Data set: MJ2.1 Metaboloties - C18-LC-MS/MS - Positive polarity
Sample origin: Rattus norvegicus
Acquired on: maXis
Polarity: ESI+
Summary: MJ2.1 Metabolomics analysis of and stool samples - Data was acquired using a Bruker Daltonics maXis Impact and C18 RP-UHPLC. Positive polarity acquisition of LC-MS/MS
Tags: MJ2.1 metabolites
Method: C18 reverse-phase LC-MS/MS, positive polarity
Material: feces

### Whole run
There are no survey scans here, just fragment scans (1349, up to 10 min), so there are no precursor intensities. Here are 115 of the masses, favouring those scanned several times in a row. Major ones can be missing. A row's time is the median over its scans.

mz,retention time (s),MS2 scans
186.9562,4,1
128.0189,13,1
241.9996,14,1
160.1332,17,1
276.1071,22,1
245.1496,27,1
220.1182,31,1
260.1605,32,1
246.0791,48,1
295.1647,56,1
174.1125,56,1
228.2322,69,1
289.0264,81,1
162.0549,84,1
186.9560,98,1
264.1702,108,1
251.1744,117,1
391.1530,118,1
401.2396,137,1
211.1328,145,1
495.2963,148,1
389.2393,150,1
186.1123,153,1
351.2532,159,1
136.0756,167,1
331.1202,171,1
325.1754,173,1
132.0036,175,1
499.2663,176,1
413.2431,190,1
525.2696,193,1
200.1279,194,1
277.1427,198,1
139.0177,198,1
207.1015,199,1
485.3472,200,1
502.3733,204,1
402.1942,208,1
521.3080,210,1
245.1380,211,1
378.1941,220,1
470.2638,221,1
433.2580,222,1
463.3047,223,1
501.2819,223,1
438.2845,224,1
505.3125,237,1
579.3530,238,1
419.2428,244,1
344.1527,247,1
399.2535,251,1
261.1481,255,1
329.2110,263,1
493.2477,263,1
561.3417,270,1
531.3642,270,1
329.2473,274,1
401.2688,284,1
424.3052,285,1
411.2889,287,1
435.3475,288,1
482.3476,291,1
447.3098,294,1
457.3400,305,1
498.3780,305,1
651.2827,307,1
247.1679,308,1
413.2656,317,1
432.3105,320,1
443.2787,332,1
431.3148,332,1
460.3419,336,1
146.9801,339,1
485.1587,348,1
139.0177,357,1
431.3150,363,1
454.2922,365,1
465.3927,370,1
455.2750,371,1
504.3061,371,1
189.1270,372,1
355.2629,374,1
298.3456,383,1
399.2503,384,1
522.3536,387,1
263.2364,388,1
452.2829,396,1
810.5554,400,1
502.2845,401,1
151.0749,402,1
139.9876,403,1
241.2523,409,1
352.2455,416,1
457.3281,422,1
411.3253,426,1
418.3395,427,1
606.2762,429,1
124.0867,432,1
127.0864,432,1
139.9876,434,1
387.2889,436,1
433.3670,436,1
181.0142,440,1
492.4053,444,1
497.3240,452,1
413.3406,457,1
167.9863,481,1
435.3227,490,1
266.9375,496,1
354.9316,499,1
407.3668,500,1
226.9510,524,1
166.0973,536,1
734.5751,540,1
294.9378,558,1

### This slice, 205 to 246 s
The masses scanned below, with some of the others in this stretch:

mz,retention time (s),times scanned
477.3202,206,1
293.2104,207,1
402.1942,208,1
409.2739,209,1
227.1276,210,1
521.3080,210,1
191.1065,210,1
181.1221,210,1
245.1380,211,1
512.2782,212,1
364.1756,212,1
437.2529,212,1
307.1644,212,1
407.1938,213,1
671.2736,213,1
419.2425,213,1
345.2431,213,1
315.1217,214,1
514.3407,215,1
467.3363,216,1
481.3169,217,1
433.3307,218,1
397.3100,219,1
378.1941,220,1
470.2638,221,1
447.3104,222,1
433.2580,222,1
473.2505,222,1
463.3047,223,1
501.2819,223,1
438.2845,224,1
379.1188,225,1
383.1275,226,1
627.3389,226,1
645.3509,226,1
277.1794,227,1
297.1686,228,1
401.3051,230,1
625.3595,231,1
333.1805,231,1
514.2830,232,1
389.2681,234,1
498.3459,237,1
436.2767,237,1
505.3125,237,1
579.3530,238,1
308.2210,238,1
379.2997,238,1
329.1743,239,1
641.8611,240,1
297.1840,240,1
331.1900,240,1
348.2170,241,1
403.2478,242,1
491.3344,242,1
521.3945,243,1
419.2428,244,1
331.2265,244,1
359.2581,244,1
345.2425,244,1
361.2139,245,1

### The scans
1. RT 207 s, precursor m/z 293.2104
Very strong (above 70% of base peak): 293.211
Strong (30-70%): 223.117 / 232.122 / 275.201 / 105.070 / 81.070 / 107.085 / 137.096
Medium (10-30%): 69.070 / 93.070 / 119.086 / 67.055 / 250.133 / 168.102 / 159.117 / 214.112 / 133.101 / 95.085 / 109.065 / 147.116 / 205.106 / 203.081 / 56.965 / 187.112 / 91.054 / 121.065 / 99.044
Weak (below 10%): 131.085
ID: Mass differences fit H2O to 275.201. Fragments with one fitting formula: 159.117 C12H15+, 147.116 C11H15+, 137.096 C9H13O+, 133.101 C10H13+, 131.085 C10H11+, 119.086 C9H11+, 109.065 C7H9O+, 107.085 C8H11+, 105.070 C8H9+, 95.085 C7H11+, 93.070 C7H9+, 91.054 C7H7+, 81.070 C6H9+, 69.070 C5H9+, 67.055 C5H7+. Possible markers: 91.054 (benzyl or tropylium).

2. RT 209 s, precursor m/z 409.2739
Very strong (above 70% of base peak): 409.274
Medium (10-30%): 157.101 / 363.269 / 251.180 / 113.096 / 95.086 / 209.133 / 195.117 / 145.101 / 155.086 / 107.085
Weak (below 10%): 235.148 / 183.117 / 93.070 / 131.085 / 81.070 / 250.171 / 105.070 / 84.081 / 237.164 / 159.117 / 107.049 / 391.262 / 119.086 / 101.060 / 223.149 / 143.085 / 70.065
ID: Formula only (level 4): ion C27H37O3+; adduct uncertain.
Assigned peaks: m/z 81.070 C6H9+ | m/z 93.070 C7H9+ | m/z 95.086 C7H11+ | m/z 101.060 C5H9O2+ | m/z 105.070 C8H9+ | m/z 107.049 C7H7O+ | m/z 107.085 C8H11+ | m/z 113.096 C7H13O+ | m/z 119.086 C9H11+ | m/z 131.085 C10H11+ | m/z 143.085 C11H11+ | m/z 145.101 C11H13+ | m/z 155.086 C12H11+ | m/z 157.101 C12H13+ | m/z 159.117 C12H15+ | m/z 183.117 C14H15+ | m/z 195.117 C15H15+ | m/z 209.133 C16H17+ | m/z 223.149 C17H19+ | m/z 235.148 C18H19+ | m/z 237.164 C18H21+ | m/z 250.171 C19H22+• | m/z 251.180 C19H23+ | m/z 363.269 C26H35O+ | m/z 391.262 C27H35O2+ | m/z 409.274 C27H37O3+ precursor

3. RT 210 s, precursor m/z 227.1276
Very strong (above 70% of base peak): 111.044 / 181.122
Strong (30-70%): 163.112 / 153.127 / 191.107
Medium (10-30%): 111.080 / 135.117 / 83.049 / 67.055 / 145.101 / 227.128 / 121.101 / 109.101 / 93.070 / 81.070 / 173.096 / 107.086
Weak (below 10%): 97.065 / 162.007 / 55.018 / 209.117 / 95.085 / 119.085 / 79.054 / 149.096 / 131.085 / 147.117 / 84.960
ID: The ion is C12H19O4+.
Assigned peaks: m/z 55.018 C3H3O+ | m/z 67.055 C5H7+ | m/z 79.054 C6H7+ | m/z 81.070 C6H9+ | m/z 83.049 C5H7O+ | m/z 93.070 C7H9+ | m/z 95.085 C7H11+ | m/z 97.065 C6H9O+ | m/z 107.086 C8H11+ | m/z 109.101 C8H13+ | m/z 111.044 C6H7O2+ | m/z 111.080 C7H11O+ | m/z 119.085 C9H11+ | m/z 121.101 C9H13+ | m/z 131.085 C10H11+ | m/z 135.117 C10H15+ | m/z 145.101 C11H13+ | m/z 147.117 C11H15+ | m/z 149.096 C10H13O+ | m/z 153.127 C10H17O+ | m/z 163.112 C11H15O+ | m/z 173.096 C12H13O+ | m/z 181.122 C11H17O2+ | m/z 191.107 C12H15O2+ | m/z 209.117 C12H17O3+ | m/z 227.128 C12H19O4+ precursor

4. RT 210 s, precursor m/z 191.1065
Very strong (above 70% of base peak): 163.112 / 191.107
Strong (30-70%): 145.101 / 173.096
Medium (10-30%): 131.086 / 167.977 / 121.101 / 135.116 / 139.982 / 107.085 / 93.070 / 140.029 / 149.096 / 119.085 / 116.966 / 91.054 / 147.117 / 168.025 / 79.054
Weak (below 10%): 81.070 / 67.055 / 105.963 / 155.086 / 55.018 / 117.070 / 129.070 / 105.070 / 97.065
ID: The ion is C12H15O2+.
Assigned peaks: m/z 55.018 C3H3O+ | m/z 67.055 C5H7+ | m/z 79.054 C6H7+ | m/z 81.070 C6H9+ | m/z 91.054 C7H7+ | m/z 93.070 C7H9+ | m/z 107.085 C8H11+ | m/z 117.070 C9H9+ | m/z 119.085 C9H11+ | m/z 121.101 C9H13+ | m/z 129.070 C10H9+ | m/z 131.086 C10H11+ | m/z 135.116 C10H15+ | m/z 145.101 C11H13+ | m/z 147.117 C11H15+ | m/z 149.096 C10H13O+ | m/z 155.086 C12H11+ | m/z 163.112 C11H15O+ | m/z 173.096 C12H13O+ | m/z 191.107 C12H15O2+ precursor

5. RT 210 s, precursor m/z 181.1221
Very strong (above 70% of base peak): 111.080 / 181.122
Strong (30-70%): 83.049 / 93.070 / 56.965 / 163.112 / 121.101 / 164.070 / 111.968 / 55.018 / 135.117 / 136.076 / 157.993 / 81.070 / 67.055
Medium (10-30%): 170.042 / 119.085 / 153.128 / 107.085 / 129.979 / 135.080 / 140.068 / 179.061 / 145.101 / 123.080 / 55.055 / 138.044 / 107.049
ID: The ion is C11H17O2+.
Assigned peaks: m/z 55.018 C3H3O+ | m/z 55.055 C4H7+ | m/z 67.055 C5H7+ | m/z 81.070 C6H9+ | m/z 83.049 C5H7O+ | m/z 93.070 C7H9+ | m/z 107.049 C7H7O+ | m/z 107.085 C8H11+ | m/z 111.080 C7H11O+ | m/z 119.085 C9H11+ | m/z 121.101 C9H13+ | m/z 123.080 C8H11O+ | m/z 135.080 C9H11O+ | m/z 135.117 C10H15+ | m/z 145.101 C11H13+ | m/z 153.128 C10H17O+ | m/z 163.112 C11H15O+ | m/z 181.122 C11H17O2+ precursor

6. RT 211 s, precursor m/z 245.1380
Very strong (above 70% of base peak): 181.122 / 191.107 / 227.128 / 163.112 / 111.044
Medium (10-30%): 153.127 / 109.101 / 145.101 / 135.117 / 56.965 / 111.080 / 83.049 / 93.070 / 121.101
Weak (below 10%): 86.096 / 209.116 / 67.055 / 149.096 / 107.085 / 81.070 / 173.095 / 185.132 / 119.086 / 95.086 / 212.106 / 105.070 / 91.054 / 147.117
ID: Ion C12H21O5+, likely [M+H]+ of C12H20O5; structure open.
Possible structures for C12H20O5 [M+H]+ (probability): 4-Oxododecanedioic acid, O=C(O)CCCCCCCC(=O)CCC(=O)O: 0.18 | none of these: 0.82
Assigned peaks: m/z 67.055 C5H7+ | m/z 81.070 C6H9+ | m/z 83.049 C5H7O+ | m/z 91.054 C7H7+ | m/z 93.070 C7H9+ | m/z 95.086 C7H11+ | m/z 105.070 C8H9+ | m/z 107.085 C8H11+ | m/z 109.101 C8H13+ | m/z 111.044 C6H7O2+ | m/z 111.080 C7H11O+ | m/z 119.086 C9H11+ | m/z 121.101 C9H13+ | m/z 135.117 C10H15+ | m/z 145.101 C11H13+ | m/z 147.117 C11H15+ | m/z 149.096 C10H13O+ | m/z 153.127 C10H17O+ | m/z 163.112 C11H15O+ | m/z 181.122 C11H17O2+ | m/z 191.107 C12H15O2+ | m/z 227.128 C12H19O4+

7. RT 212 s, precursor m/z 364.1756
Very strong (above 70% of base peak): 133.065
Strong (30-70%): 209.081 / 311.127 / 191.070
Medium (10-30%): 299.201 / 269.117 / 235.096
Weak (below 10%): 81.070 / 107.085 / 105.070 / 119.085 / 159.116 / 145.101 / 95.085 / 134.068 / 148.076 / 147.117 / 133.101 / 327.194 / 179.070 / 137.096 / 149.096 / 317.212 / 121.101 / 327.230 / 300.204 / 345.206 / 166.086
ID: Ion C19H26NO6+, likely [M+NH4]+ of C19H22O6; structure open.
Assigned peaks: m/z 81.070 C6H9+ | m/z 95.085 C7H11+ | m/z 105.070 C8H9+ | m/z 107.085 C8H11+ | m/z 119.085 C9H11+ | m/z 121.101 C9H13+ | m/z 133.065 C9H9O+ | m/z 133.101 C10H13+ | m/z 137.096 C9H13O+ | m/z 145.101 C11H13+ | m/z 147.117 C11H15+ | m/z 149.096 C10H13O+ | m/z 159.116 C12H15+ | m/z 179.070 C10H11O3+ | m/z 191.070 C11H11O3+ | m/z 209.081 C11H13O4+ | m/z 235.096 C13H15O4+ | m/z 269.117 C17H17O3+ | m/z 311.127 C19H19O4+

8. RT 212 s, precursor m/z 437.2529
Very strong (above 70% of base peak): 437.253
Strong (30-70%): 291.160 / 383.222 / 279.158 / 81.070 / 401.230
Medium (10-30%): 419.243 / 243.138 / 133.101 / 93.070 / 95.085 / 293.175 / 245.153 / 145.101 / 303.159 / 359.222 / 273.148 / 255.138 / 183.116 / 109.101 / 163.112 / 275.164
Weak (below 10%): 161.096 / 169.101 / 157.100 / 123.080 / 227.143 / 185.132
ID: The ion is C24H37O7+.
Assigned peaks: m/z 81.070 C6H9+ | m/z 93.070 C7H9+ | m/z 95.085 C7H11+ | m/z 109.101 C8H13+ | m/z 123.080 C8H11O+ | m/z 133.101 C10H13+ | m/z 145.101 C11H13+ | m/z 157.100 C12H13+ | m/z 161.096 C11H13O+ | m/z 163.112 C11H15O+ | m/z 169.101 C13H13+ | m/z 183.116 C14H15+ | m/z 185.132 C14H17+ | m/z 227.143 C16H19O+ | m/z 243.138 C16H19O2+ | m/z 245.153 C16H21O2+ | m/z 273.148 C17H21O3+ | m/z 275.164 C17H23O3+ | m/z 291.160 C17H23O4+ | m/z 293.175 C17H25O4+ | m/z 303.159 C18H23O4+ | m/z 359.222 C22H31O4+ | m/z 383.222 C24H31O4+ | m/z 401.230 C24H33O5+ | m/z 419.243 C24H35O6+ | m/z 437.253 C24H37O7+ precursor

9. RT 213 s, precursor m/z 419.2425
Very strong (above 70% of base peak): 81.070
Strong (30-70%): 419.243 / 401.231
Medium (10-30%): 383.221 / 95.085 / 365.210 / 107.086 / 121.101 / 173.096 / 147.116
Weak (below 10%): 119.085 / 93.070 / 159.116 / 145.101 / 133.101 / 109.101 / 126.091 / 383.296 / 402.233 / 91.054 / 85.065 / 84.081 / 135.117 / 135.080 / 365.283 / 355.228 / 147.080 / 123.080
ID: The ion is C24H35O6+.
Assigned peaks: m/z 81.070 C6H9+ | m/z 85.065 C5H9O+ | m/z 91.054 C7H7+ | m/z 93.070 C7H9+ | m/z 95.085 C7H11+ | m/z 107.086 C8H11+ | m/z 109.101 C8H13+ | m/z 119.085 C9H11+ | m/z 121.101 C9H13+ | m/z 123.080 C8H11O+ | m/z 133.101 C10H13+ | m/z 135.080 C9H11O+ | m/z 135.117 C10H15+ | m/z 145.101 C11H13+ | m/z 147.080 C10H11O+ | m/z 147.116 C11H15+ | m/z 159.116 C12H15+ | m/z 173.096 C12H13O+ | m/z 355.228 C23H31O3+ | m/z 365.210 C24H29O3+ | m/z 383.221 C24H31O4+ | m/z 401.231 C24H33O5+ | m/z 419.243 C24H35O6+ precursor

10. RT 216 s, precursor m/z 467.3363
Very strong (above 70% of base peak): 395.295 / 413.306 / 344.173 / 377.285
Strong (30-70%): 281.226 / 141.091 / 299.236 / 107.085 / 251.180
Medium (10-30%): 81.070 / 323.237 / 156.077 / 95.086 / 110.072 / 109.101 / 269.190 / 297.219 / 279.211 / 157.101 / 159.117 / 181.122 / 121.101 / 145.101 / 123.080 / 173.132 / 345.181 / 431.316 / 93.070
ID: Ion C27H47O6+, likely [M+H]+ of C27H46O6; structure open.
Assigned peaks: m/z 81.070 C6H9+ | m/z 93.070 C7H9+ | m/z 95.086 C7H11+ | m/z 107.085 C8H11+ | m/z 109.101 C8H13+ | m/z 121.101 C9H13+ | m/z 123.080 C8H11O+ | m/z 141.091 C8H13O2+ | m/z 145.101 C11H13+ | m/z 157.101 C12H13+ | m/z 159.117 C12H15+ | m/z 173.132 C13H17+ | m/z 181.122 C11H17O2+ | m/z 251.180 C19H23+ | m/z 377.285 C27H37O+ | m/z 395.295 C27H39O2+ | m/z 413.306 C27H41O3+ | m/z 431.316 C27H43O4+

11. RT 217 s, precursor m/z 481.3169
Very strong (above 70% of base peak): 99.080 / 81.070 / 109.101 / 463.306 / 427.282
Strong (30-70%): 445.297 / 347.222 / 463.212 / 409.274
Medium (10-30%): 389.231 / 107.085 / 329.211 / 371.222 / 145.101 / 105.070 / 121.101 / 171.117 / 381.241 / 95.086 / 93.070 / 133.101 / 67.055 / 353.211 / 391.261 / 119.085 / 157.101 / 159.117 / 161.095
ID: The ion is C27H45O7+. Class: Steroids and steroid derivatives.
Possible structures for C27H44O7 [M+H]+ (probability): CC(C(O)CCC(C)(C)O)C1CCC2(O)C3=CC(=O)C4CC(O)C(O)C(O)C4(C)C3CCC12C: 0.08 | Ecdysterone, CC(C)(O)CCC(O)C(C)(O)C1CCC2(O)C3=CC(=O)C4CC(O)C(O)CC4(C)C3CCC12C: 0.03 | none of these: 0.89
Assigned peaks: m/z 67.055 C5H7+ | m/z 81.070 C6H9+ | m/z 93.070 C7H9+ | m/z 95.086 C7H11+ | m/z 99.080 C6H11O+ | m/z 105.070 C8H9+ | m/z 107.085 C8H11+ | m/z 109.101 C8H13+ | m/z 119.085 C9H11+ | m/z 121.101 C9H13+ | m/z 133.101 C10H13+ | m/z 145.101 C11H13+ | m/z 157.101 C12H13+ | m/z 159.117 C12H15+ | m/z 161.095 C11H13O+ | m/z 171.117 C13H15+ | m/z 347.222 C21H31O4+ | m/z 381.241 C25H33O3+ | m/z 409.274 C27H37O3+ | m/z 427.282 C27H39O4+ | m/z 463.306 C27H43O6+

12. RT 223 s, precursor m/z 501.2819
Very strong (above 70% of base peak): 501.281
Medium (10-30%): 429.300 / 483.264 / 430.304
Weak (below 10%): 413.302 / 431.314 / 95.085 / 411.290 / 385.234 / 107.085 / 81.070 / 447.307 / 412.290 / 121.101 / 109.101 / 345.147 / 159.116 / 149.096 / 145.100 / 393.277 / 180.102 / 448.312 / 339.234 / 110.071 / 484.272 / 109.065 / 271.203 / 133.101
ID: Ion C27H42NaO7+, likely [M+Na]+ of C27H42O7; structure open.
Assigned peaks: m/z 81.070 C6H9+ | m/z 95.085 C7H11+ | m/z 107.085 C8H11+ | m/z 109.065 C7H9O+ | m/z 109.101 C8H13+ | m/z 121.101 C9H13+ | m/z 133.101 C10H13+ | m/z 145.100 C11H13+ | m/z 149.096 C10H13O+ | m/z 159.116 C12H15+ | m/z 271.203 C17H28NaO+ | m/z 385.234 C22H34NaO4+ | m/z 393.277 C25H38NaO2+ | m/z 413.302 C25H42NaO3+ | m/z 501.281 C27H42NaO7+ precursor

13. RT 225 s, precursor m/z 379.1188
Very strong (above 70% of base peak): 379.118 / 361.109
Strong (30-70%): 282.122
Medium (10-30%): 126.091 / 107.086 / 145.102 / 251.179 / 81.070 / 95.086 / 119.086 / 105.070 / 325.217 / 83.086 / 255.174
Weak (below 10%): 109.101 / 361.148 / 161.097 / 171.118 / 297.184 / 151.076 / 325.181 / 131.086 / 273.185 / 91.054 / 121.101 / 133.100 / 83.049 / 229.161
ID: Mass differences fit H2O to 361.109. Fragments with one fitting formula: 171.118 C13H15+, 151.076 C9H11O2+, 145.102 C11H13+, 133.100 C10H13+, 131.086 C10H11+, 126.091 C7H12NO+, 121.101 C9H13+, 119.086 C9H11+, 109.101 C8H13+, 107.086 C8H11+, 105.070 C8H9+, 95.086 C7H11+, 91.054 C7H7+, 83.086 C6H11+, 83.049 C5H7O+, 81.070 C6H9+.

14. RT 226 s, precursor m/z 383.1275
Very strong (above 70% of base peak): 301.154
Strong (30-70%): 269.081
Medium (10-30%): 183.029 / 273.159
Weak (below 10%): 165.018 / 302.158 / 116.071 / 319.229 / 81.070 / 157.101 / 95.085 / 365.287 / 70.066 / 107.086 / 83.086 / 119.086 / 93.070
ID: Fragments with one fitting formula: 116.071 C5H10NO2+. Tentative formulas, best first: C17H23N2O6S+, score 0.24.

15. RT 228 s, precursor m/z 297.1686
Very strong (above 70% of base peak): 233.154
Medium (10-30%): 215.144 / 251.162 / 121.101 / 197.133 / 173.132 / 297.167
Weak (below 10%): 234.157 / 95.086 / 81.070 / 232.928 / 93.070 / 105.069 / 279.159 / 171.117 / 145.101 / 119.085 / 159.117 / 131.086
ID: Ion C16H25O5+, likely [M+H]+ of C16H24O5; structure open.
Assigned peaks: m/z 81.070 C6H9+ | m/z 93.070 C7H9+ | m/z 95.086 C7H11+ | m/z 105.069 C8H9+ | m/z 121.101 C9H13+ | m/z 173.132 C13H17+ | m/z 197.133 C15H17+ | m/z 215.144 C15H19O+ | m/z 233.154 C15H21O2+ | m/z 297.167 C16H25O5+ precursor

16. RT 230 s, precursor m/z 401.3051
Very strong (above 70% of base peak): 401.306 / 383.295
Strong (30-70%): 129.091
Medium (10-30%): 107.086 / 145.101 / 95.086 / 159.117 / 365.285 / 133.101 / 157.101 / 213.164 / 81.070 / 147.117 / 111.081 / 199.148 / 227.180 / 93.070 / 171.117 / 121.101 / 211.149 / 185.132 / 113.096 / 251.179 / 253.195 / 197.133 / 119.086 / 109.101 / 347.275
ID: Level 3: related to the [M+H-2H2O]+ ion of cholic acid, CC(CCC(=O)O)C1CCC2C3C(O)CC4CC(O)CCC4(C)C3CC(O)C12C, with +C2H4 (+28.0313 Da). Ion formula C26H41O3+. Treat the relationship as a lead only.
Assigned peaks: m/z 81.070 C6H9+ | m/z 93.070 C7H9+ | m/z 95.086 C7H11+ | m/z 107.086 C8H11+ | m/z 109.101 C8H13+ | m/z 119.086 C9H11+ | m/z 121.101 C9H13+ | m/z 129.091 C7H13O2+ | m/z 133.101 C10H13+ | m/z 145.101 C11H13+ | m/z 147.117 C11H15+ | m/z 157.101 C12H13+ | m/z 159.117 C12H15+ | m/z 171.117 C13H15+ | m/z 185.132 C14H17+ | m/z 197.133 C15H17+ | m/z 199.148 C15H19+ | m/z 211.149 C16H19+ | m/z 213.164 C16H21+ | m/z 227.180 C17H23+ | m/z 253.195 C19H25+ | m/z 365.285 C26H37O+ | m/z 383.295 C26H39O2+ | m/z 401.306 C26H41O3+ precursor

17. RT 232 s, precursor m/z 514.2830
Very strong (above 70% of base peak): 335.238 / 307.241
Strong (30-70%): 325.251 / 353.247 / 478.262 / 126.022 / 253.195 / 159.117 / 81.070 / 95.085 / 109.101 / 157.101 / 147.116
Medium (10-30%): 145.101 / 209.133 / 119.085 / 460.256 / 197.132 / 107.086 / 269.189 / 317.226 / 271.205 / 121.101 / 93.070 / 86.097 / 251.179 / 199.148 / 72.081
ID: Ion C26H44NO7S+, likely [M+H]+ of C26H43NO7S; structure open. Class: Steroids and steroid derivatives.
Possible structures for C26H43NO7S [M+H]+ (probability): CC(=CCC(=O)NCCS(=O)(=O)O)C1CCC2C3C(O)C(O)C4CC(O)CCC4(C)C3CCC12C (in silico): 0.20 | CC(C=CC(=O)NCCS(=O)(=O)O)C1CCC2C3C(O)CC4CC(O)CCC4(C)C3CC(O)C12C (in silico): 0.03 | none of these: 0.77
Assigned peaks: m/z 72.081 C4H10N+ | m/z 81.070 C6H9+ | m/z 86.097 C5H12N+ | m/z 93.070 C7H9+ | m/z 95.085 C7H11+ | m/z 107.086 C8H11+ | m/z 109.101 C8H13+ | m/z 119.085 C9H11+ | m/z 121.101 C9H13+ | m/z 126.022 C2H8NO3S+ | m/z 145.101 C11H13+ | m/z 147.116 C11H15+ | m/z 157.101 C12H13+ | m/z 159.117 C12H15+ | m/z 197.132 C15H17+ | m/z 199.148 C15H19+ | m/z 209.133 C16H17+ | m/z 251.179 C19H23+ | m/z 253.195 C19H25+ | m/z 269.189 C19H25O+ | m/z 271.205 C19H27O+ | m/z 307.241 C23H31+ | m/z 317.226 C24H29+ | m/z 335.238 C24H31O+ | m/z 353.247 C24H33O2+ | m/z 478.262 C26H40NO5S+

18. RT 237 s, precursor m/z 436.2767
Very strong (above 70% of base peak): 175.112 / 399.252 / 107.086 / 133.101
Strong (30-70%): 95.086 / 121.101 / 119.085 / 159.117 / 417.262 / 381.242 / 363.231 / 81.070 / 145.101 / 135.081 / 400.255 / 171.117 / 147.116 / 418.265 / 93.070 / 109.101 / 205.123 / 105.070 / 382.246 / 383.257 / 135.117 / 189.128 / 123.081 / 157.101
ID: Mass differences fit 2 H2O to 400.255, 3 H2O to 382.246. Fragments with one fitting formula: 171.117 C13H15+, 159.117 C12H15+, 157.101 C12H13+, 147.116 C11H15+, 145.101 C11H13+, 135.117 C10H15+, 135.081 C9H11O+, 133.101 C10H13+, 123.081 C8H11O+, 121.101 C9H13+, 119.085 C9H11+, 109.101 C8H13+, 107.086 C8H11+, 105.070 C8H9+, 95.086 C7H11+, 93.070 C7H9+, 81.070 C6H9+.

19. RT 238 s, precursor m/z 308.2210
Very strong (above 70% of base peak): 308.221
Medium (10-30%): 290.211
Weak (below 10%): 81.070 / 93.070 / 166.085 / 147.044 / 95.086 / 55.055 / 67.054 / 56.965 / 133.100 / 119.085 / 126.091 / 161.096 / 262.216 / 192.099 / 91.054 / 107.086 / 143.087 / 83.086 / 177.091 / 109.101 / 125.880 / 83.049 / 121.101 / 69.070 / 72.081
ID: The ion is C18H30NO3+.
Assigned peaks: m/z 55.055 C4H7+ | m/z 67.054 C5H7+ | m/z 69.070 C5H9+ | m/z 72.081 C4H10N+ | m/z 81.070 C6H9+ | m/z 83.049 C5H7O+ | m/z 83.086 C6H11+ | m/z 91.054 C7H7+ | m/z 93.070 C7H9+ | m/z 95.086 C7H11+ | m/z 107.086 C8H11+ | m/z 109.101 C8H13+ | m/z 119.085 C9H11+ | m/z 121.101 C9H13+ | m/z 126.091 C7H12NO+ | m/z 133.100 C10H13+ | m/z 147.044 C9H7O2+ | m/z 161.096 C11H13O+ | m/z 166.085 C9H12NO2+ | m/z 177.091 C11H13O2+ | m/z 262.216 C17H28NO+ | m/z 290.211 C18H28NO2+ | m/z 308.221 C18H30NO3+ precursor

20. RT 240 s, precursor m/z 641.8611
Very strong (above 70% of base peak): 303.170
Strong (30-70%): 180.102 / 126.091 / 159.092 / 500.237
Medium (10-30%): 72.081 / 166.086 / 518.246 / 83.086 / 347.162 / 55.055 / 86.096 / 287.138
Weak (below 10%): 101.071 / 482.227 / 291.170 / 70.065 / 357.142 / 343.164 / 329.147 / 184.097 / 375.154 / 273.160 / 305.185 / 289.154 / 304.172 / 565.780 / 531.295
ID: Fragments with one fitting formula: 159.092 C10H11N2+, 126.091 C7H12NO+, 101.071 C4H9N2O+, 86.096 C5H12N+, 83.086 C6H11+, 72.081 C4H10N+, 70.065 C4H8N+, 55.055 C4H7+. Possible markers: 159.092 (tryptophan immonium).

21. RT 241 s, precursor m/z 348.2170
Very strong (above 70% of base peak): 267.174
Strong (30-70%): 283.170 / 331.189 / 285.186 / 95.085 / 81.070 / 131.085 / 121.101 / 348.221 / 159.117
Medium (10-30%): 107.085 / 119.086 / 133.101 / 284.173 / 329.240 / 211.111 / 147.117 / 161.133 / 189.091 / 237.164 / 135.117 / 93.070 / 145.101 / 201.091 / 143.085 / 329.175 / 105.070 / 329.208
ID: Ion C20H30NO4+, likely [M+NH4]+ of C20H26O4; structure open.
Possible structures for C20H26O4 [M+NH4]+ (probability): Momilactone B, C=CC1(C)CCC2C(=CC3OC(=O)C4(C)C3C23CCC4(O)OC3)C1: 0.08 | C=C1C(=O)C23CCC1CC2C12CCCC(C)(COC1=O)C2CC3O: 0.07 | CC1(C(=O)O)CCCC2(C)C1CCC1(C=O)c3occc3CCC12: 0.03 | none of these: 0.82
Assigned peaks: m/z 81.070 C6H9+ | m/z 93.070 C7H9+ | m/z 95.085 C7H11+ | m/z 105.070 C8H9+ | m/z 107.085 C8H11+ | m/z 119.086 C9H11+ | m/z 121.101 C9H13+ | m/z 131.085 C10H11+ | m/z 133.101 C10H13+ | m/z 135.117 C10H15+ | m/z 143.085 C11H11+ | m/z 145.101 C11H13+ | m/z 147.117 C11H15+ | m/z 159.117 C12H15+ | m/z 161.133 C12H17+ | m/z 189.091 C12H13O2+ | m/z 201.091 C13H13O2+ | m/z 237.164 C18H21+ | m/z 267.174 C19H23O+ | m/z 283.170 C19H23O2+ | m/z 331.189 C20H27O4+ | m/z 348.221 C20H30NO4+ precursor

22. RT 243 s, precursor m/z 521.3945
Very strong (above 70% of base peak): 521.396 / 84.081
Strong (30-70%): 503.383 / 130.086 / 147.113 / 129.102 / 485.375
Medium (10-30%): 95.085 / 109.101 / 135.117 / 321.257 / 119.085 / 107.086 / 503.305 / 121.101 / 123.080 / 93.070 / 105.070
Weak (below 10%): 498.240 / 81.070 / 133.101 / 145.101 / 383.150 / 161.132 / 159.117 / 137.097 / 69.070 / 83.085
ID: Ion C30H53N2O5+, likely [M+H]+ of C30H52N2O5; structure open.
Assigned peaks: m/z 69.070 C5H9+ | m/z 81.070 C6H9+ | m/z 83.085 C6H11+ | m/z 84.081 C5H10N+ | m/z 93.070 C7H9+ | m/z 95.085 C7H11+ | m/z 105.070 C8H9+ | m/z 107.086 C8H11+ | m/z 109.101 C8H13+ | m/z 119.085 C9H11+ | m/z 121.101 C9H13+ | m/z 123.080 C8H11O+ | m/z 129.102 C6H13N2O+ | m/z 130.086 C6H12NO2+ | m/z 133.101 C10H13+ | m/z 135.117 C10H15+ | m/z 137.097 C9H13O+ | m/z 145.101 C11H13+ | m/z 147.113 C6H15N2O2+ | m/z 159.117 C12H15+ | m/z 161.132 C12H17+ | m/z 485.375 C30H49N2O3+ | m/z 503.383 C30H51N2O4+ | m/z 521.396 C30H53N2O5+ precursor

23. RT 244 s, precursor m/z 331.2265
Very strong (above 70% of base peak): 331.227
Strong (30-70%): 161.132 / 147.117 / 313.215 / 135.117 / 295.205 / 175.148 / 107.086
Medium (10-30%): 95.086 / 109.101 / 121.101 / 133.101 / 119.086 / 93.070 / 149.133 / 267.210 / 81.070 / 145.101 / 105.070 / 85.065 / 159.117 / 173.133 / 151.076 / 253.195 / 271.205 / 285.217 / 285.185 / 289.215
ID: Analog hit: Androsterone | CC12CCC3C(CCC4CC(O)CCC43C)C1CCC2=O | [M+H-H2O]+ | delta +58.0055 | +C2H2O2. That gives C21H31O3+. The scaffold is a hypothesis.
Assigned peaks: m/z 81.070 C6H9+ | m/z 93.070 C7H9+ | m/z 95.086 C7H11+ | m/z 105.070 C8H9+ | m/z 107.086 C8H11+ | m/z 109.101 C8H13+ | m/z 119.086 C9H11+ | m/z 121.101 C9H13+ | m/z 133.101 C10H13+ | m/z 135.117 C10H15+ | m/z 145.101 C11H13+ | m/z 147.117 C11H15+ | m/z 149.133 C11H17+ | m/z 151.076 C9H11O2+ | m/z 159.117 C12H15+ | m/z 161.132 C12H17+ | m/z 173.133 C13H17+ | m/z 175.148 C13H19+ | m/z 285.185 C19H25O2+ | m/z 313.215 C21H29O2+ | m/z 331.227 C21H31O3+ precursor

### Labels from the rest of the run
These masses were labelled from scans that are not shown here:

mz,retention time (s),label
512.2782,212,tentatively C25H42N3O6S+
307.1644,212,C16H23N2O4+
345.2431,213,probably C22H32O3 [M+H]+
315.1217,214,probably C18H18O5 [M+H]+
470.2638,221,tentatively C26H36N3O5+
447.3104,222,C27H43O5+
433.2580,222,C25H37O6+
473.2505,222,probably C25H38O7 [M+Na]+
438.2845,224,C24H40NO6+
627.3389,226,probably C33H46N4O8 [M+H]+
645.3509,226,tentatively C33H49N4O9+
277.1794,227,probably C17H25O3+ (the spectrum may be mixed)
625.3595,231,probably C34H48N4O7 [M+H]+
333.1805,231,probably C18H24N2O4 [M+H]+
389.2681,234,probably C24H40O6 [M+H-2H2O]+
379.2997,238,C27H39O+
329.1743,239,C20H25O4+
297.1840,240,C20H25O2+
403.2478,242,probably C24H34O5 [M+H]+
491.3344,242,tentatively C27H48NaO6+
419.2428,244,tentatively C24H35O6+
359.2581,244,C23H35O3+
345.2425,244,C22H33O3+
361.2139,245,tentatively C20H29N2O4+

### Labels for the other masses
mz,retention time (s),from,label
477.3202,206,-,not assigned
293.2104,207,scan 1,not assigned
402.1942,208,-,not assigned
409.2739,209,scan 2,C27H37O3+
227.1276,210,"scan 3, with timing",probably [M+H-H2O]+ of the molecule that gives 245.1380 (C12H20O5)
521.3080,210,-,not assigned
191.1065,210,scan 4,C12H15O2+
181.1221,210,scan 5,C11H17O2+
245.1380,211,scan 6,probably C12H20O5 [M+H]+
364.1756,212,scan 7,probably C19H22O6 [M+NH4]+
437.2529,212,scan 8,C24H37O7+
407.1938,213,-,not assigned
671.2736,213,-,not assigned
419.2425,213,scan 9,C24H35O6+
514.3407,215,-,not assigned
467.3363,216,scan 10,probably C27H46O6 [M+H]+
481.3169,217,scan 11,C27H45O7+
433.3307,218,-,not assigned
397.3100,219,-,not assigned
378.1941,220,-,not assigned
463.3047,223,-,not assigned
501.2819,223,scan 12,probably C27H42O7 [M+Na]+
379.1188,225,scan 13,not assigned
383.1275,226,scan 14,not assigned
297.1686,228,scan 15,probably C16H24O5 [M+H]+
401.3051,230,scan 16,C26H41O3+
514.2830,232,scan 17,probably C26H43NO7S [M+H]+
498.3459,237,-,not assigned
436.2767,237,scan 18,not assigned
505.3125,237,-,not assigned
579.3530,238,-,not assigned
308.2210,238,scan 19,C18H30NO3+
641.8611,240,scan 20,not assigned
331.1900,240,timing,probably [M+H]+ of the molecule that gives 348.2170 (C20H26O4)
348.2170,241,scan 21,probably C20H26O4 [M+NH4]+
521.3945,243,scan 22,probably C30H52N2O5 [M+H]+
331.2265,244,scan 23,C21H31O3+

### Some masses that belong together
- At 211 s, 2 masses probably come from one molecule, C12H20O5: 245.1380 [M+H]+ and 227.1276 [M+H-H2O]+.
- At 241 s, 2 masses probably come from one molecule, C20H26O4: 348.2170 [M+NH4]+ and 331.1900 [M+H]+.